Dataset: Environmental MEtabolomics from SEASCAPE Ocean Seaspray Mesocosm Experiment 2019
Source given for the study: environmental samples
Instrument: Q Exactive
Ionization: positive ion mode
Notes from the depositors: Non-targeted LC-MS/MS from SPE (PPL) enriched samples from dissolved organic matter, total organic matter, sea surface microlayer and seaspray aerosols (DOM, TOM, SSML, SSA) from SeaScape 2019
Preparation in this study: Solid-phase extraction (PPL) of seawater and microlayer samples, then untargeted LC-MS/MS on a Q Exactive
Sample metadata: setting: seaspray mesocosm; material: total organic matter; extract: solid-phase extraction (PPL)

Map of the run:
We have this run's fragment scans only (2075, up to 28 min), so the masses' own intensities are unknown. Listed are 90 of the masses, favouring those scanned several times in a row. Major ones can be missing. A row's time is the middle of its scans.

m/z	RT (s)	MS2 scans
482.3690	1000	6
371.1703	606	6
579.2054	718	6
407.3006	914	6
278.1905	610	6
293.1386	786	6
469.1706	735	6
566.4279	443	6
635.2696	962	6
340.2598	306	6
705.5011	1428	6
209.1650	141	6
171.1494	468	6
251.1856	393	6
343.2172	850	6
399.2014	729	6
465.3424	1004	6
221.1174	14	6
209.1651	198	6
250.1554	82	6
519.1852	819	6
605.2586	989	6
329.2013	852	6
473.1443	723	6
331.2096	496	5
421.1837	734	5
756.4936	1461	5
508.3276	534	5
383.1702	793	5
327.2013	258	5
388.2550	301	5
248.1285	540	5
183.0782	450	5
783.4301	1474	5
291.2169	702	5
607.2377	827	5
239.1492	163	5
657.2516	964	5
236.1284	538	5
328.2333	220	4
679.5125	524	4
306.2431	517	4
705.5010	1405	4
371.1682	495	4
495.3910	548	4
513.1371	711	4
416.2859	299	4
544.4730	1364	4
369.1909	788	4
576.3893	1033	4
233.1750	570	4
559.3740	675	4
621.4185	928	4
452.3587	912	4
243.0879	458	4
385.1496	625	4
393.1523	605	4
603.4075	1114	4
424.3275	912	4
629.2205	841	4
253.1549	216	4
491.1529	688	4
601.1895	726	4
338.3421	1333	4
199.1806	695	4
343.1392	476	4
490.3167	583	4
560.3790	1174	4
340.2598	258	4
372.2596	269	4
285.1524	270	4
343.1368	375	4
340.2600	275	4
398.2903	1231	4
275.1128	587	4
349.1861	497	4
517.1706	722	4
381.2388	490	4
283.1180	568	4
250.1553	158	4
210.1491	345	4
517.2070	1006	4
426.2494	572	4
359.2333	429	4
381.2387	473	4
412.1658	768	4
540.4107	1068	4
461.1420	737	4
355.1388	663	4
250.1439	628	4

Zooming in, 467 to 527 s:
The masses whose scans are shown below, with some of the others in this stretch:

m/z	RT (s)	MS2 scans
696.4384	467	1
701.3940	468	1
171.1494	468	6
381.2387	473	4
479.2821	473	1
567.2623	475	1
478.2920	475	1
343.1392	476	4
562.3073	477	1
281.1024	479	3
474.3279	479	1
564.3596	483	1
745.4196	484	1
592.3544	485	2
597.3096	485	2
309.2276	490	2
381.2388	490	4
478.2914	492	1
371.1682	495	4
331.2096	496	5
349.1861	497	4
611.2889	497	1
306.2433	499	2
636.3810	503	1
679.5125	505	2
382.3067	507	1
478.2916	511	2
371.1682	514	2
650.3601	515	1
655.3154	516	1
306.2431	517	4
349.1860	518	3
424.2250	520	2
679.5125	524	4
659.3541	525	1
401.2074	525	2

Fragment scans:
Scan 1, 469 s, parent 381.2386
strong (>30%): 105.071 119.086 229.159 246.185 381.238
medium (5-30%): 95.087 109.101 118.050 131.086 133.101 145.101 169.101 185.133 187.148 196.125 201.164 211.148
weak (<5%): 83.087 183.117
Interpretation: By mass alone: 169.101 C13H13+, 145.101 C11H13+, 133.101 C10H13+, 131.086 C10H11+, 119.086 C9H11+, 118.050 C4H8NO3+, 109.101 C8H13+.

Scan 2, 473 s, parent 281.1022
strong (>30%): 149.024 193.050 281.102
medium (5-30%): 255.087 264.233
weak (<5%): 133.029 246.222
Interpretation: Tentative composition C14H17O6+.
Assigned peaks: 133.029 C8H5O2+ | 149.024 C8H5O3+ | 193.050 C10H9O4+ loss of C4H8O2 | 255.087 C12H15O6+ loss of C2H2 | 281.102 precursor
Possible structures for C14H16O6 [M+H]+ (probability): O=C1OCCOCCOCCOC(=O)c2cccc1c2: 26% | O=C1OCCOCCOCCOC(=O)c2ccccc21 (in silico): 3% | something else: 71%

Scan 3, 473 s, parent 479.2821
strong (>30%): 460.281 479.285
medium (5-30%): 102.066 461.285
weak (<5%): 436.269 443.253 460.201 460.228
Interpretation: Tentative composition C21H44NaO10+. This ion alone may not settle the call.

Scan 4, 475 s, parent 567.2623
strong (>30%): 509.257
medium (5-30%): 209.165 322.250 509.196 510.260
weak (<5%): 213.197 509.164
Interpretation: [M+Na]+ of C23H44O14; best candidate, uncertain: COC(=O)COCCOCCOCCOCCOCCOCCOCCOCCOCCOCC(=O)O. Likely class: Carboxylic acids and derivatives. This ion alone may not settle the call.
Assigned peaks: 509.257 C21H42NaO12+ loss of C2H2O2

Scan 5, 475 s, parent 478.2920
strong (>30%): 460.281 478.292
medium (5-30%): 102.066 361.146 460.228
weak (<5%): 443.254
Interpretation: C25H40N3O6+; most likely C25H39N3O6 as [M+H]+. No structure assigned.
Assigned peaks: 102.066 C3H8N3O+ | 443.254 C25H35N2O5+ loss of H2O + NH3 | 460.281 C25H38N3O5+ loss of H2O | 478.292 precursor

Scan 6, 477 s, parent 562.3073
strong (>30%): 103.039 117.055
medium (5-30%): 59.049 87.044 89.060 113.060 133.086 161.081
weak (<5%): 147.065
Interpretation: Appears at about the same time as scan 4, and the two masses fit one molecule, C23H44O14, as [M+Na]+ there and [M+NH4]+ here. [M+NH4]+ of C23H44O14; best candidate, uncertain: COC(=O)COCCOCCOCCOCCOCCOCCOCCOCCOCCOCC(=O)O. Likely class: Carboxylic acids and derivatives.
Assigned peaks: 59.049 C3H7O+ | 87.044 C4H7O2+ | 89.060 C4H9O2+ | 103.039 C4H7O3+ | 113.060 C6H9O2+ | 117.055 C5H9O3+ | 133.086 C6H13O3+ | 147.065 C6H11O4+ | 161.081 C7H13O4+
Possible structures for C23H44O14 [M+NH4]+ (probability): COC(=O)COCCOCCOCCOCCOCCOCCOCCOCCOCCOCC(=O)O: 63% | something else: 37%

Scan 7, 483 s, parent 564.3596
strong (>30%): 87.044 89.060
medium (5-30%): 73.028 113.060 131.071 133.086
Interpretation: [M+NH4]+ of C24H50O13, probably dodecaethylene glycol, OCCOCCOCCOCCOCCOCCOCCOCCOCCOCCOCCOCCO. Likely class: Organooxygen compounds.
Assigned peaks: 73.028 C3H5O2+ | 87.044 C4H7O2+ | 89.060 C4H9O2+ from *CCOCCO | 113.060 C6H9O2+ | 131.071 C6H11O3+ | 133.086 C6H13O3+ from *CCOCCOCCO
Possible structures for C24H50O13 [M+NH4]+ (probability): dodecaethylene glycol, OCCOCCOCCOCCOCCOCCOCCOCCOCCOCCOCCOCCO: 85% | something else: 15%

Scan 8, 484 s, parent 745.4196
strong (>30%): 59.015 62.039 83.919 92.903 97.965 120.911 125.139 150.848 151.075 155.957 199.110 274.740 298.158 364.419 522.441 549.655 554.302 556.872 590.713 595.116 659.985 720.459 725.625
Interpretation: Ion formula C32H66NaO17+; adduct and structure open. This ion alone may not settle the call.

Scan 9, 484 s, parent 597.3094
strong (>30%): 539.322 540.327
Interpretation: Ion formula C25H50NaO14+; adduct and structure open. This ion alone may not settle the call.

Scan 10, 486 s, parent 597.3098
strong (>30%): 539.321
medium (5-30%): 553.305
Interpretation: Ion formula C25H50NaO14+; adduct and structure open. This ion alone may not settle the call.

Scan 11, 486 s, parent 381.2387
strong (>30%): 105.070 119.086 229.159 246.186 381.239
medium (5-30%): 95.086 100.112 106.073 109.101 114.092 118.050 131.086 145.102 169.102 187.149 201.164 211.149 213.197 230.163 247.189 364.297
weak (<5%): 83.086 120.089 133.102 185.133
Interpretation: Ranked ion formulas (unconfirmed): C20H33N2O5+, score 0.56. The first would be C20H32N2O5 as [M+H]+. Assuming C20H33N2O5+: assigned product ions: 246.186 C16H24NO+, 229.159 C16H21O+, 213.197 C12H25N2O+, 201.164 C15H21+, 187.149 C14H19+, 185.133 C14H17+, 169.102 C13H13+, 145.102 C11H13+, 133.102 C10H13+, 131.086 C10H11+, 119.086 C9H11+, 118.050 C4H8NO3+, 114.092 C6H12NO+, 109.101 C8H13+, 105.070 C8H9+, 100.112 C6H14N+, 95.086 C7H11+, 83.086 C6H11+.

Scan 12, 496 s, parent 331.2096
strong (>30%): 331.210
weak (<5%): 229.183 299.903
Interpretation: Ion formula C15H32NaO6+; adduct and structure open. This ion alone may not settle the call.

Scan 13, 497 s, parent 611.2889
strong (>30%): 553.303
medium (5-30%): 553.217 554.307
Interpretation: Ion formula C25H48NaO15+; adduct and structure open. This ion alone may not settle the call.

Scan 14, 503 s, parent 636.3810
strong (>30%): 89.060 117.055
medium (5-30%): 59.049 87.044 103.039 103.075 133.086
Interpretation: [M+NH4]+ of C27H54O15, probably COC(=O)COCCOCCOCCOCCOCCOCCOCCOCCOCCOCCOCCOCCO. Likely class: Carboxylic acids and derivatives.
Assigned peaks: 59.049 C3H7O+ | 87.044 C4H7O2+ | 89.060 C4H9O2+ from *CCOCCO | 103.039 C4H7O3+ | 103.075 C5H11O2+ | 117.055 C5H9O3+ | 133.086 C6H13O3+ from *CCOCCOCCO
Possible structures for C27H54O15 [M+NH4]+ (probability): COC(=O)COCCOCCOCCOCCOCCOCCOCCOCCOCCOCCOCCOCCO: 73% | O=C(O)CCOCCOCCOCCOCCOCCOCCOCCOCCOCCOCCOCCOCCO: 6% | something else: 21%

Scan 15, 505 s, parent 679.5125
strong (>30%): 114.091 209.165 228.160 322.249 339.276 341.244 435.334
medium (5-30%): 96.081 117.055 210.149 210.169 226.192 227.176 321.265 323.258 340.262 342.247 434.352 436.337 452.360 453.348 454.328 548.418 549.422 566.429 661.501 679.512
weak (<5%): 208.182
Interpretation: Tentative composition C36H67N6O6+. This scan alone may not settle the call.
Assigned peaks: 96.081 C6H10N+ | 114.091 C6H12NO+ | 117.055 C5H9O3+ | 208.182 C12H22N3+ | 209.165 C12H21N2O+ | 210.149 C12H20NO2+ | 226.192 C12H24N3O+ | 227.176 C12H23N2O2+ | 228.160 C12H22NO3+ | 321.265 C18H33N4O+ | 322.249 C18H32N3O2+ | 323.258 C20H35O3+ | 339.276 C18H35N4O2+ | 341.244 C18H33N2O4+ | 435.334 C24H43N4O3+ | 452.360 C24H46N5O3+ | 454.328 C24H44N3O5+ | 548.418 C30H54N5O4+ | 566.429 C30H56N5O5+ | 661.501 C36H65N6O5+ loss of H2O | 679.512 precursor

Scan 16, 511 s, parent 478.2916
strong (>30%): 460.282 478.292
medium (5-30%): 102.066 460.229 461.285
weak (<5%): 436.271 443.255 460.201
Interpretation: C25H40N3O6+; most likely C25H39N3O6 as [M+H]+. No structure assigned.
Assigned peaks: 102.066 C3H8N3O+ | 436.271 C24H38NO6+ loss of CH2N2 | 443.255 C25H35N2O5+ loss of H2O + NH3 | 460.282 C25H38N3O5+ loss of H2O | 478.292 precursor

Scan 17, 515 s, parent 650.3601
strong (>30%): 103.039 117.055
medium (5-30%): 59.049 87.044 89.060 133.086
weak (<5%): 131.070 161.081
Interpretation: [M+NH4]+ of C27H52O16, probably COC(=O)COCCOCCOCCOCCOCCOCCOCCOCCOCCOCCOCCOCC(=O)O. Likely class: Carboxylic acids and derivatives.
Assigned peaks: 59.049 C3H7O+ | 87.044 C4H7O2+ | 89.060 C4H9O2+ | 103.039 C4H7O3+ | 117.055 C5H9O3+ from *CCOCC(=O)OC | 131.070 C6H11O3+ | 133.086 C6H13O3+ | 161.081 C7H13O4+ from *CCOCCOCC(=O)OC
Possible structures for C27H52O16 [M+NH4]+ (probability): COC(=O)COCCOCCOCCOCCOCCOCCOCCOCCOCCOCCOCCOCC(=O)O: 71% | something else: 29%

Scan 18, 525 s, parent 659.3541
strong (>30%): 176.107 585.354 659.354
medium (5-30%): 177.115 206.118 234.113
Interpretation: Ranked ion formulas (unconfirmed): C35H51N2O10+, score 0.28. Neutral losses: C2H2O3 to 585.354.

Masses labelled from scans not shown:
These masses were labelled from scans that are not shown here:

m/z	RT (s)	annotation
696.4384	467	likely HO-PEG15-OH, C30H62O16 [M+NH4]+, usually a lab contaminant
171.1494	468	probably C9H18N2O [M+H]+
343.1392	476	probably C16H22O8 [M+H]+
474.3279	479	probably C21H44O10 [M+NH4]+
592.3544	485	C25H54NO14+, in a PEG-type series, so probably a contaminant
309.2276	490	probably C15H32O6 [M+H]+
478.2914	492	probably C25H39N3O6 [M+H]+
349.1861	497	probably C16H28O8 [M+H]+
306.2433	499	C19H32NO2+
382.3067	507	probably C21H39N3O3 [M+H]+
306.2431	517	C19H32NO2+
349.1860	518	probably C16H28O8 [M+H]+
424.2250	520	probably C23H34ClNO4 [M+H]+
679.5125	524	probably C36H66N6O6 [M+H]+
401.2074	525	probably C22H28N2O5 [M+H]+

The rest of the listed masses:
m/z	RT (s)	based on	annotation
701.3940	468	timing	probably [M+Na]+ of the molecule that gives 696.4384 (likely HO-PEG15-OH), usually a lab contaminant
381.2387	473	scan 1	unknown
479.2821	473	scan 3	tentatively C21H44NaO10+
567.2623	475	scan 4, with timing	probably [M+Na]+ of the molecule that gives 562.3073 (tentatively COC(=O)COCCOCCOCCOCCOCCOCCOCCOCCOCCOCC(=O)O), usually a lab contaminant
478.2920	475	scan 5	probably C25H39N3O6 [M+H]+
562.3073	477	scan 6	tentatively COC(=O)COCCOCCOCCOCCOCCOCCOCCOCCOCCOCC(=O)O, C23H44O14 [M+NH4]+, usually a lab contaminant
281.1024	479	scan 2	tentatively C14H17O6+
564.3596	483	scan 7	likely dodecaethylene glycol, C24H50O13 [M+NH4]+, usually a lab contaminant
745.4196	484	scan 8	probably C32H66NaO17+, in a PEG-type series, so probably a contaminant
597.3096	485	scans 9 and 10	probably C25H50NaO14+
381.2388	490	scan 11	unknown
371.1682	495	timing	probably [M+Na]+ of the molecule that gives 349.1861 (C16H28O8)
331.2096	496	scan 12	probably C15H32NaO6+
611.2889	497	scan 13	probably C25H48NaO15+
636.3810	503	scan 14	likely COC(=O)COCCOCCOCCOCCOCCOCCOCCOCCOCCOCCOCCOCCO, C27H54O15 [M+NH4]+, usually a lab contaminant
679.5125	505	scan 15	tentatively C36H67N6O6+
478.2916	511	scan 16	probably C25H39N3O6 [M+H]+
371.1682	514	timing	probably [M+Na]+ of the molecule that gives 349.1860 (C16H28O8)
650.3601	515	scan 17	likely COC(=O)COCCOCCOCCOCCOCCOCCOCCOCCOCCOCCOCCOCC(=O)O, C27H52O16 [M+NH4]+, usually a lab contaminant
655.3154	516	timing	probably [M+Na]+ of the molecule that gives 650.3601 (C27H52O16), usually a lab contaminant
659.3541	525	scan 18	unknown

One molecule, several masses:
- At 467 s, 2 masses probably come from one molecule, likely HO-PEG15-OH (C30H62O16), usually a lab contaminant: 696.4384 [M+NH4]+ and 701.3940 [M+Na]+.
- At 477 s, 2 masses probably come from one molecule, tentatively COC(=O)COCCOCCOCCOCCOCCOCCOCCOCCOCCOCC(=O)O (C23H44O14), usually a lab contaminant: 562.3073 [M+NH4]+ and 567.2623 [M+Na]+.
- At 497 s, 2 masses probably come from one molecule, C16H28O8: 349.1861 [M+H]+ and 371.1682 [M+Na]+.
- At 515 s, 2 masses probably come from one molecule, likely COC(=O)COCCOCCOCCOCCOCCOCCOCCOCCOCCOCCOCCOCC(=O)O (C27H52O16), usually a lab contaminant: 650.3601 [M+NH4]+ and 655.3154 [M+Na]+.
- At 518 s, 2 masses probably come from one molecule, C16H28O8: 349.1860 [M+H]+ and 371.1682 [M+Na]+.